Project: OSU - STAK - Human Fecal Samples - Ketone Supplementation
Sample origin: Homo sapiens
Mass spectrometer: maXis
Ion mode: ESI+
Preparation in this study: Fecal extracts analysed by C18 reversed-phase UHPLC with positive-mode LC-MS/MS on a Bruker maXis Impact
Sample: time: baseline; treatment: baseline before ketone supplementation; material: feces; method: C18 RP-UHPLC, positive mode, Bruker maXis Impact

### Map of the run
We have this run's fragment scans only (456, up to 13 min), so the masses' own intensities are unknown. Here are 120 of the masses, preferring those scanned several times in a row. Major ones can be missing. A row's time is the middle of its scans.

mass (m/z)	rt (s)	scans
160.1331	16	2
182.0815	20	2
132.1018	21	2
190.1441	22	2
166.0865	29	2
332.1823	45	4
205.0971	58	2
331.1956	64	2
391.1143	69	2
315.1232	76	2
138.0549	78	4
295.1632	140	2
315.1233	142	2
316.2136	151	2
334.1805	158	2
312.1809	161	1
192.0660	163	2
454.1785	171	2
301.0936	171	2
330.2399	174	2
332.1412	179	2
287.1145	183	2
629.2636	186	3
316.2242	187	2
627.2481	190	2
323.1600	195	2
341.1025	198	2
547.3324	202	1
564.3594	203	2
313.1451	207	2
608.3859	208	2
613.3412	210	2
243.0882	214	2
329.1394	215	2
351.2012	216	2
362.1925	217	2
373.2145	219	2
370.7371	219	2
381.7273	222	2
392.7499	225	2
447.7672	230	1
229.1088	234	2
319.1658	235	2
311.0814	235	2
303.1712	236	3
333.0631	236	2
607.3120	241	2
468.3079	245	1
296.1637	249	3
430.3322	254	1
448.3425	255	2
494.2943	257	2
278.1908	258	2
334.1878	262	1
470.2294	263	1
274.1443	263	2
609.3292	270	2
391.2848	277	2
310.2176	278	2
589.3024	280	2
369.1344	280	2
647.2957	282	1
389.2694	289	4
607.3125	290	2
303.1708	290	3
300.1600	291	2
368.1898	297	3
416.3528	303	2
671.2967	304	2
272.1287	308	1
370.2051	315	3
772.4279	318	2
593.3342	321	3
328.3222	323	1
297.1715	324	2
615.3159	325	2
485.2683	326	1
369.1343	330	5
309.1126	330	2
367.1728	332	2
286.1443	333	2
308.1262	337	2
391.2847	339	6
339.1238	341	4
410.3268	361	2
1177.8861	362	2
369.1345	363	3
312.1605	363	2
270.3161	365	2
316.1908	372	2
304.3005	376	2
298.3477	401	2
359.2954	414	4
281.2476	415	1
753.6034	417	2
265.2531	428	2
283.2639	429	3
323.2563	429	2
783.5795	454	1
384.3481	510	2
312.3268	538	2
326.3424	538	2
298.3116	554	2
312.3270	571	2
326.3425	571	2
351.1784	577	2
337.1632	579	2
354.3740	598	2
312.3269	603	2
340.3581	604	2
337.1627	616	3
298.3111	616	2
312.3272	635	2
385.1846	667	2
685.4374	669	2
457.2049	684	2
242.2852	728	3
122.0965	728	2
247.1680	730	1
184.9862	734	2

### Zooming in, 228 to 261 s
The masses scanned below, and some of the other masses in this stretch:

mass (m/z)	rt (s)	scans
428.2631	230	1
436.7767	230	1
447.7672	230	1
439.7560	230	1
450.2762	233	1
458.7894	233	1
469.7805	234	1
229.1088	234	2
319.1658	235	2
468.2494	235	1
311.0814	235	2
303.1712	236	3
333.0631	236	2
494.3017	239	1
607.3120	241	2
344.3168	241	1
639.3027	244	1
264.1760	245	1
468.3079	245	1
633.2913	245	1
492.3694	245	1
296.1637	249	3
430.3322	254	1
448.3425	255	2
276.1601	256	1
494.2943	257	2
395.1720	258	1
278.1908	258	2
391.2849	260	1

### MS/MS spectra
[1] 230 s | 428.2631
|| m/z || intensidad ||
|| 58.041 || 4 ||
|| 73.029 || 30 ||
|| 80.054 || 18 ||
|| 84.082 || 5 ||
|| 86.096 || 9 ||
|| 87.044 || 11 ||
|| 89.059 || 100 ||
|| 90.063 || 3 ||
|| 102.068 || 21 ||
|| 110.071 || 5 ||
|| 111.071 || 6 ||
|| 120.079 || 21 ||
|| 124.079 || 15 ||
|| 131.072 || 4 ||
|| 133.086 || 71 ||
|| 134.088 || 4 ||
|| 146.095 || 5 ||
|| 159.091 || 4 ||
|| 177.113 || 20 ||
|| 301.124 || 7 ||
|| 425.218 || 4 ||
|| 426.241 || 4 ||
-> Tentative composition C22H38NO7+. This spectrum alone may not be enough to confirm it. (p = 0.53).
Peaks:
73.029 C3H5O2+
87.044 C4H7O2+
89.059 C4H9O2+
133.086 C6H13O3+

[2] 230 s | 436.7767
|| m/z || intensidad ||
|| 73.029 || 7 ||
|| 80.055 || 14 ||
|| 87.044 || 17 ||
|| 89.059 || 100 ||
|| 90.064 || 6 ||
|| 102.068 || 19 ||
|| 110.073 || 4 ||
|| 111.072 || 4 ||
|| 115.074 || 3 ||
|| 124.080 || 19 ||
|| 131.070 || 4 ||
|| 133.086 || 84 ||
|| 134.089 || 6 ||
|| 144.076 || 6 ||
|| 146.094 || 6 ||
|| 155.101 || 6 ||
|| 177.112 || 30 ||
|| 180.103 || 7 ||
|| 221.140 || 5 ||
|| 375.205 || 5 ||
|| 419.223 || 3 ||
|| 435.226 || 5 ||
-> By mass alone: 133.086 C6H13O3+, 89.059 C4H9O2+, 87.044 C4H7O2+, 73.029 C3H5O2+. Commonly read as 133.086 (polyethylene glycol unit), 89.059 (polyethylene glycol unit), though other structures fit.

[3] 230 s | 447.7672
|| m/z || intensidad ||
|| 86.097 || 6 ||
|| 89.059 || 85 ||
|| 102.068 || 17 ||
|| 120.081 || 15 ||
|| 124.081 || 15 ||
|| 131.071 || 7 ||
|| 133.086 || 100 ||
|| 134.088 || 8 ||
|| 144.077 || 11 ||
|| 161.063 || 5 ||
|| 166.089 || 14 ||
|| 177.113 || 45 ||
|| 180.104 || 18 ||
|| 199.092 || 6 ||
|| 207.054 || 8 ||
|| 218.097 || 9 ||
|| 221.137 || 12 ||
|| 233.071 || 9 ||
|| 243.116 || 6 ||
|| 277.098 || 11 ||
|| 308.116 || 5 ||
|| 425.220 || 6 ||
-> By mass alone: 131.071 C6H11O3+, 120.081 C8H10N+, 89.059 C4H9O2+, 86.097 C5H12N+. Commonly read as 89.059 (polyethylene glycol unit), though other structures fit.

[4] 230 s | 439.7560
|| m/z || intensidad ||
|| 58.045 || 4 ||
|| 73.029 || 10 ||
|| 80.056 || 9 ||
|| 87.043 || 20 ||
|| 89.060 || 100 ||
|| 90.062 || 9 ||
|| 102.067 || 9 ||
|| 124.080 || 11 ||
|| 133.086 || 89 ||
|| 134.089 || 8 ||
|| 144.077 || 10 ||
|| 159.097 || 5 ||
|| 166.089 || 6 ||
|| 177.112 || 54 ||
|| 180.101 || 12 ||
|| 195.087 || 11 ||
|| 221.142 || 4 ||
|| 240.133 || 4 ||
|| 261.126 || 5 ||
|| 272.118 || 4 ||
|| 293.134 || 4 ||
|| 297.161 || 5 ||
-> By mass alone: 133.086 C6H13O3+, 89.060 C4H9O2+, 87.043 C4H7O2+, 73.029 C3H5O2+. Commonly read as 133.086 (polyethylene glycol unit), 89.060 (polyethylene glycol unit), though other structures fit.

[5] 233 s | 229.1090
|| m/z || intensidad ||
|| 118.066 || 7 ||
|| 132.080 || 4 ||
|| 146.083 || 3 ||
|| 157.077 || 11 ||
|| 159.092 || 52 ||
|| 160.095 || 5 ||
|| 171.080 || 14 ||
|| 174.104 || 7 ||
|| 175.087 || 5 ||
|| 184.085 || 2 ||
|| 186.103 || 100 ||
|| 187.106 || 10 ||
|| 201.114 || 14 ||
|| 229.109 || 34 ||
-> Ion formula C12H13N4O+; adduct and structure open. (p = 1.00).
Peaks:
118.066 C8H8N+
157.077 C10H9N2+ (C2H4N2O lost)
159.092 C10H11N2+ (C2H2N2O lost)
175.087 C10H11N2O+ (C2H2N2 lost)
186.103 C11H12N3+ (HNCO lost)
201.114 C11H13N4+ (CO lost)
229.109 C12H13N4O+ (precursor)

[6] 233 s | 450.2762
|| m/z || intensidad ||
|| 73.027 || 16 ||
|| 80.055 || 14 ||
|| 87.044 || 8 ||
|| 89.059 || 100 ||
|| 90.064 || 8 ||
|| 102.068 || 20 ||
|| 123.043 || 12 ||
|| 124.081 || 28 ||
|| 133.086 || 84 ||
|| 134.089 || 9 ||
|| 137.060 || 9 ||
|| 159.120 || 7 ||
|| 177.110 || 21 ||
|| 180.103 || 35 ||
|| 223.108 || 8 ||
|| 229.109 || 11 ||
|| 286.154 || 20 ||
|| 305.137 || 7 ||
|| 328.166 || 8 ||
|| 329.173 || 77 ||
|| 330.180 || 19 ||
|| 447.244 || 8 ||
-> By mass alone: 133.086 C6H13O3+, 89.059 C4H9O2+, 87.044 C4H7O2+. Commonly read as 133.086 (polyethylene glycol unit), 89.059 (polyethylene glycol unit), though other structures fit.

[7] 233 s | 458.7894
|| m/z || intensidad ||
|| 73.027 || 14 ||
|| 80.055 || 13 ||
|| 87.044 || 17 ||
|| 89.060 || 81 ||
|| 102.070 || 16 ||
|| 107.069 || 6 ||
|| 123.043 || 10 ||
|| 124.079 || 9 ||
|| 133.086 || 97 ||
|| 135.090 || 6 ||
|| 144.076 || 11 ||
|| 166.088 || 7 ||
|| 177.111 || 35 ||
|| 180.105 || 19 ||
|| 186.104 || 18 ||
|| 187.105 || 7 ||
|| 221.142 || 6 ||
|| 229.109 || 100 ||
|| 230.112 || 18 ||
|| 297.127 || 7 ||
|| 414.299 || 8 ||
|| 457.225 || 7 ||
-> By mass alone: 144.076 C5H10N3O2+, 89.060 C4H9O2+, 87.044 C4H7O2+. Commonly read as 89.060 (polyethylene glycol unit), though other structures fit.

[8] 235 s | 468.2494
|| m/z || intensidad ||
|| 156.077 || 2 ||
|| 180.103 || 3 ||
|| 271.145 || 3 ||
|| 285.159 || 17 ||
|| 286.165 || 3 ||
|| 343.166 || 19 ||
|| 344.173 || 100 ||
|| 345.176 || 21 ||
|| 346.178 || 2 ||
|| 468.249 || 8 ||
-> Ion formula C26H34N3O5+; adduct and structure open. May be an in-source fragment. (p = 0.95).
Peaks:
285.159 C17H21N2O2+
343.166 C19H23N2O4+
344.173 C19H24N2O4+•
468.249 C26H34N3O5+ (precursor)

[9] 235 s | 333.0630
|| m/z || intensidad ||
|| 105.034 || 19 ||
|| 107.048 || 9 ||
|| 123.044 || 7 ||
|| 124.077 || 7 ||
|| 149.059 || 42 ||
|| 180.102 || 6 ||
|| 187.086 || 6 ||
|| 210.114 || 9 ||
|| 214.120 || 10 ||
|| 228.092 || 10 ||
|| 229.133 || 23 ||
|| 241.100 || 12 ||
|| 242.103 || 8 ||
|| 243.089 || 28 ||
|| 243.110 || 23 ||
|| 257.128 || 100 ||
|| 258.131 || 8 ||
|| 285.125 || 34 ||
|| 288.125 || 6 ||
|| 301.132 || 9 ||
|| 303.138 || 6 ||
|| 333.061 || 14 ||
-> Ion formula C12H14N4NaO4S+; adduct and structure open. Another ion of the same compound would help confirm this. Much of the strong signal is not assigned to this ion.

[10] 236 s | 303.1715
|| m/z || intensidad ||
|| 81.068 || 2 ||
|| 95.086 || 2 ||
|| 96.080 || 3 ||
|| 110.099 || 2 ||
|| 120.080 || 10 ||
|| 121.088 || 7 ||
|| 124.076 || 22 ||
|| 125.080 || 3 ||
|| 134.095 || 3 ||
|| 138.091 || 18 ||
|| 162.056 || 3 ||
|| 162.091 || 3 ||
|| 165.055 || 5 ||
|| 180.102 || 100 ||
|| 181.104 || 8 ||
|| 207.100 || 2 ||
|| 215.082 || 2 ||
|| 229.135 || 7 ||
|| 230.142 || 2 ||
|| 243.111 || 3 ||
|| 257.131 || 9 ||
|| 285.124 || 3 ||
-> Tentative composition C17H23N2O3+. (p = 0.53).
Peaks:
120.080 C8H10N+
124.076 C7H10NO+
138.091 C8H12NO+
165.055 C9H9O3+
180.102 C10H14NO2+
229.135 C14H17N2O+ (C3H6O2 lost)

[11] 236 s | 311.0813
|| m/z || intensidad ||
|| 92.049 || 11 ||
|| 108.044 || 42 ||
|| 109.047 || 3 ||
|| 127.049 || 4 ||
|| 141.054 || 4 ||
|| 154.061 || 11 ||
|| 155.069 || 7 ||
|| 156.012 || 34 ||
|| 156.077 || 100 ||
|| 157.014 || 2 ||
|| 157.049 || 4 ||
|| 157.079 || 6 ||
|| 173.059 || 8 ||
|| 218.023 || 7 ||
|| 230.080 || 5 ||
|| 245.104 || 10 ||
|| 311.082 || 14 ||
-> Likely Sulfadimethoxine, COc1cc(NS(=O)(=O)c2ccc(N)cc2)nc(OC)n1 (C12H14N4O4S, [M+H]+). (p = 0.79). Likely class: Benzene and substituted derivatives.
Peaks:
92.049 C6H6N+
108.044 C6H6NO+
154.061 C6H8N3O2+
156.012 C6H6NO2S+
156.077 C6H10N3O2+
218.023 C6H8N3O4S+ (C6H7N lost)
245.104 C12H13N4O2+ (H2O2S lost)
311.082 C12H15N4O4S+ (precursor)
Structure candidates for C12H14N4O4S [M+H]+, most likely first:
Sulfadimethoxine, COc1cc(NS(=O)(=O)c2ccc(N)cc2)nc(OC)n1, p=0.79
sulphamoprine, COc1cc(OC)nc(NS(=O)(=O)c2ccc(N)cc2)n1, p=0.09
Sulfadoxine, COc1ncnc(NS(=O)(=O)c2ccc(N)cc2)c1OC, p=0.05
not listed, p=0.07

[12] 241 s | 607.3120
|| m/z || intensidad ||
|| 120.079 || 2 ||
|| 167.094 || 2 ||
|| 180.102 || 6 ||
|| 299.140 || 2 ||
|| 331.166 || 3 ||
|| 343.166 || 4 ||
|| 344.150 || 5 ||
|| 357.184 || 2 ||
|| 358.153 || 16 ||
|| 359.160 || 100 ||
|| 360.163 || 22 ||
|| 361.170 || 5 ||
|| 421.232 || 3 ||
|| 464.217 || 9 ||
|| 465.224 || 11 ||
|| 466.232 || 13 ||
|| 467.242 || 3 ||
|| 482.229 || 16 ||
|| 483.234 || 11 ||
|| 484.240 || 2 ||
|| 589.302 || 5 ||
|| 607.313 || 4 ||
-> Ion C33H43N4O7+, likely [M+H]+ of C33H42N4O7; structure open. (p = 0.91). Likely class: Tetrapyrroles and derivatives.
Peaks:
180.102 C10H14NO2+
344.150 C19H22NO5+
358.153 C19H22N2O5+•
359.160 C19H23N2O5+
464.217 C26H30N3O5+
465.224 C26H31N3O5+•
466.232 C26H32N3O5+
482.229 C26H32N3O6+
589.302 C33H41N4O6+ (H2O lost)
607.313 C33H43N4O7+ (precursor)

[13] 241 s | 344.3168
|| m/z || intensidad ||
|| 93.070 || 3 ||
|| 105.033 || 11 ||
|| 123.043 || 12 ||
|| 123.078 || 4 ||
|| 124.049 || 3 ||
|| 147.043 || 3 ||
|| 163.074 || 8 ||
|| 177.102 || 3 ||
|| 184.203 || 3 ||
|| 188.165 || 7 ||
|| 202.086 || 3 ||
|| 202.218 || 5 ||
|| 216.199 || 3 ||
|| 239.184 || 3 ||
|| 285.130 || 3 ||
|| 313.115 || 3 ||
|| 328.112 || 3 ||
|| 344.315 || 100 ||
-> Tentative composition C20H42NO3+.

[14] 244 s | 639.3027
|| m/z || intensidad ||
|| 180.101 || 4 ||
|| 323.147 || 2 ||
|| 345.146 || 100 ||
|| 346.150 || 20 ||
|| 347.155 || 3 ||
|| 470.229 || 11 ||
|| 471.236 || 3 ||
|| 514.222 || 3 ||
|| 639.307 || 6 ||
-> Ion C33H43N4O9+, likely [M+H]+ of C33H42N4O9; structure open. (p = 0.77). Likely class: Tetrapyrroles and derivatives.
Peaks:
345.146 C18H21N2O5+
470.229 C25H32N3O6+
639.307 C33H43N4O9+ (precursor)

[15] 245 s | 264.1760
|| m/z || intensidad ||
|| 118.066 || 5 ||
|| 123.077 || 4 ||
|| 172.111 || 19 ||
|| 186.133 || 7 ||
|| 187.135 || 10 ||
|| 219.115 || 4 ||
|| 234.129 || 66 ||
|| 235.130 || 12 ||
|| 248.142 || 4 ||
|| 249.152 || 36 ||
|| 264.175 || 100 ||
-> Ion formula C19H22N+; adduct and structure open. (p = 1.00).
Peaks:
172.111 C12H14N+ (C7H8 lost)
187.135 C13H17N+•
234.129 C17H16N+ (C2H6 lost)
248.142 C18H18N+ (CH4 lost)
249.152 C18H19N+•
264.175 C19H22N+ (precursor)

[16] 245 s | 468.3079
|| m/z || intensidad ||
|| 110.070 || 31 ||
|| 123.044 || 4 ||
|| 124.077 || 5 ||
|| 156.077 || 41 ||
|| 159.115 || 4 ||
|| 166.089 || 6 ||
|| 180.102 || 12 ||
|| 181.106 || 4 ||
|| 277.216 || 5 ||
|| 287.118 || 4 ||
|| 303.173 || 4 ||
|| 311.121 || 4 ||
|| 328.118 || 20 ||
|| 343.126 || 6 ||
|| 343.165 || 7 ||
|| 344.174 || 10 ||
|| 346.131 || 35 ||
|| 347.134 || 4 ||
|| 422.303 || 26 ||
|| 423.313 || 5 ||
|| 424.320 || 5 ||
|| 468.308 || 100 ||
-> Tentative composition C24H42N3O6+. (p = 0.68). Likely class: Carboxylic acids and derivatives.
Peaks:
110.070 C5H8N3+
123.044 C7H7O2+
156.077 C6H10N3O2+
180.102 C10H14NO2+
277.216 C18H29O2+
422.303 C23H40N3O4+ (CH2O2 lost)
468.308 C24H42N3O6+ (precursor)
Structure candidates for C24H41N3O6 [M+H]+, most likely first:
CCCCCCCCC1OOC(CCCCCCCC(=O)NC(Cc2cnc[nH]2)C(=O)O)O1 (in silico), p=0.12
not listed, p=0.88

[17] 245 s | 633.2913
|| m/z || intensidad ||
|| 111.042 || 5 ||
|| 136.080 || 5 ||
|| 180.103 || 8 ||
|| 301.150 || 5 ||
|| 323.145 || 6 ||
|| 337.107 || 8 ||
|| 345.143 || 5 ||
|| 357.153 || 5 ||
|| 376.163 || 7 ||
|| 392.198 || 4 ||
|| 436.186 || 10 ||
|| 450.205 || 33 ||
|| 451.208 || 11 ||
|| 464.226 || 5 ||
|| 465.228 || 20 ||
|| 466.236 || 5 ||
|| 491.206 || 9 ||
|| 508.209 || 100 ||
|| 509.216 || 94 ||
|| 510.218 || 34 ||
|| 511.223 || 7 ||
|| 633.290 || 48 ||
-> Tentative composition C34H41N4O8+. (p = 0.59).
Peaks:
301.150 C12H21N4O5+
323.145 C12H23N2O8+
345.143 C18H21N2O5+
436.186 C24H26N3O5+
491.206 C29H31O7+
508.209 C27H30N3O7+
633.290 C34H41N4O8+ (precursor)

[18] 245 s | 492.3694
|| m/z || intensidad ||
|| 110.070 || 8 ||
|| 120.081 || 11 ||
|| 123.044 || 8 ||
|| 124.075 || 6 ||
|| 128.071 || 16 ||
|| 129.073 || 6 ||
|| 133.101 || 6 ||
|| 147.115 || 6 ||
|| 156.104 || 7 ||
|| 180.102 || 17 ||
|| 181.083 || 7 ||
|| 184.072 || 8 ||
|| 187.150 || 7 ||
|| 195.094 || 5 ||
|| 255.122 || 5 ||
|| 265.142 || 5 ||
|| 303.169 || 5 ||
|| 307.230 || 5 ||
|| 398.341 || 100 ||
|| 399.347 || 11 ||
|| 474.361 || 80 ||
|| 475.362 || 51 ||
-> Tentative composition C29H50NO5+. This scan alone may not settle the call. (p = 0.81).
Peaks:
120.081 C8H10N+
123.044 C7H7O2+
124.075 C7H10NO+
128.071 C6H10NO2+
133.101 C10H13+
180.102 C10H14NO2+
255.122 C13H19O5+
265.142 C15H21O4+
398.341 C27H44NO+ (C2H6O4 lost)

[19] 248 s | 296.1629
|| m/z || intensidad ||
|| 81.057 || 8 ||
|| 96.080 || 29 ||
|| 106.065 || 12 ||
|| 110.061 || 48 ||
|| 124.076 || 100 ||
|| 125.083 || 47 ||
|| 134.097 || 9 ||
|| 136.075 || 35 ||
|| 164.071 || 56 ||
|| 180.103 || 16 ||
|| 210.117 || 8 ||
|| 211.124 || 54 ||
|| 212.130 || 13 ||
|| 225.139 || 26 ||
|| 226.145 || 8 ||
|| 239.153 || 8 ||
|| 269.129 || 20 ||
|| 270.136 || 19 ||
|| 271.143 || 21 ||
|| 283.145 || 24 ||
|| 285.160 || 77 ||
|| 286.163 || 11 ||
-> By mass alone: 134.097 C9H12N+, 124.076 C7H10NO+, 110.061 C6H8NO+, 106.065 C7H8N+, 96.080 C6H10N+.

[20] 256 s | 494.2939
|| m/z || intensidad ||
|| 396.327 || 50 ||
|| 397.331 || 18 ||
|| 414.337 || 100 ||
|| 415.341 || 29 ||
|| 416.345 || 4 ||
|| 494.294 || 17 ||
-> Ion C27H44NO5S+, likely [M+H]+ of C27H43NO5S; structure open. (p = 0.81).
Peaks:
396.327 C27H42NO+ (H2O4S lost)
414.337 C27H44NO2+ (SO3 lost)
494.294 C27H44NO5S+ (precursor)

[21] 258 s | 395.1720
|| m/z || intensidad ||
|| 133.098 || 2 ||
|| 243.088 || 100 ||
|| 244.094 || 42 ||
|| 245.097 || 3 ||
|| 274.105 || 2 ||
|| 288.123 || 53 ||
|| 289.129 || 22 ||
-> Tentative composition C21H23N4O4+. (p = 0.53).
Peaks:
243.088 C12H11N4O2+
288.123 C16H18NO4+

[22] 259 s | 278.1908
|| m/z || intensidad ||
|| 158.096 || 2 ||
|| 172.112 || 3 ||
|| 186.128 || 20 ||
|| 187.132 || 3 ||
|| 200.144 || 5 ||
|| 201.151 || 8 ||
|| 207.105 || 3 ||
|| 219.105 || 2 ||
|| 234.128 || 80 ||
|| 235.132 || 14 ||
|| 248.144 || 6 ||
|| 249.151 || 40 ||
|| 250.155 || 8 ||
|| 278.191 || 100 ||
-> Ranked ion formulas (unconfirmed): C20H24N+ 0.95. Top candidate: [M+H]+ of C20H23N. If C20H24N+: fragments: 248.144 C18H18N+, 234.128 C17H16N+, 200.144 C14H18N+, 186.128 C13H16N+.

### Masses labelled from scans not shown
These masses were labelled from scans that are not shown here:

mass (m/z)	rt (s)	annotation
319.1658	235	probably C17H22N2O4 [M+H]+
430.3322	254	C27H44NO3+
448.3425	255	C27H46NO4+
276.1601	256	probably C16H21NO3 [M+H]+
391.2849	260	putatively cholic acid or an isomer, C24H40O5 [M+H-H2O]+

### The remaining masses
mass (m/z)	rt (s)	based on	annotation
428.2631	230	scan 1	tentatively C22H38NO7+, in a PEG-type series, so probably a contaminant
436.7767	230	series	probably a PEG-type polymer or detergent, one of a series 44.026 Da apart in neutral mass
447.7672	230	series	probably a PEG-type polymer or detergent, one of a series 44.026 Da apart in neutral mass
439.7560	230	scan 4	unassigned
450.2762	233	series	probably a PEG-type polymer or detergent, one of a series 44.026 Da apart in neutral mass
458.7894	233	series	probably a PEG-type polymer or detergent, one of a series 44.026 Da apart in neutral mass
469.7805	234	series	probably a PEG-type polymer or detergent, one of a series 44.026 Da apart in neutral mass
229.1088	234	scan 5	C12H13N4O+
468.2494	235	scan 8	probably C26H34N3O5+
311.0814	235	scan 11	likely Sulfadimethoxine, C12H14N4O4S [M+H]+, often an added standard
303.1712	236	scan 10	tentatively C17H23N2O3+
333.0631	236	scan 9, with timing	probably [M+Na]+ of the molecule that gives 311.0814 (likely Sulfadimethoxine), often an added standard
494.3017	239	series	probably a PEG-type polymer or detergent, one of a series 44.026 Da apart in neutral mass
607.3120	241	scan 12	probably C33H42N4O7 [M+H]+
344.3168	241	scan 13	tentatively C20H42NO3+
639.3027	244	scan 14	probably C33H42N4O9 [M+H]+
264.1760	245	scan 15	C19H22N+
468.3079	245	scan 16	tentatively C24H42N3O6+
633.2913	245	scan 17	tentatively C34H41N4O8+
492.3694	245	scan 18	tentatively C29H50NO5+
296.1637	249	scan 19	unassigned
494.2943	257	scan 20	probably C27H43NO5S [M+H]+
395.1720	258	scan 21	tentatively C21H23N4O4+
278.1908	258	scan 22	unassigned

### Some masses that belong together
- At 235 s, 2 masses probably come from one molecule, likely Sulfadimethoxine (C12H14N4O4S), often an added standard: 311.0814 [M+H]+ and 333.0631 [M+Na]+.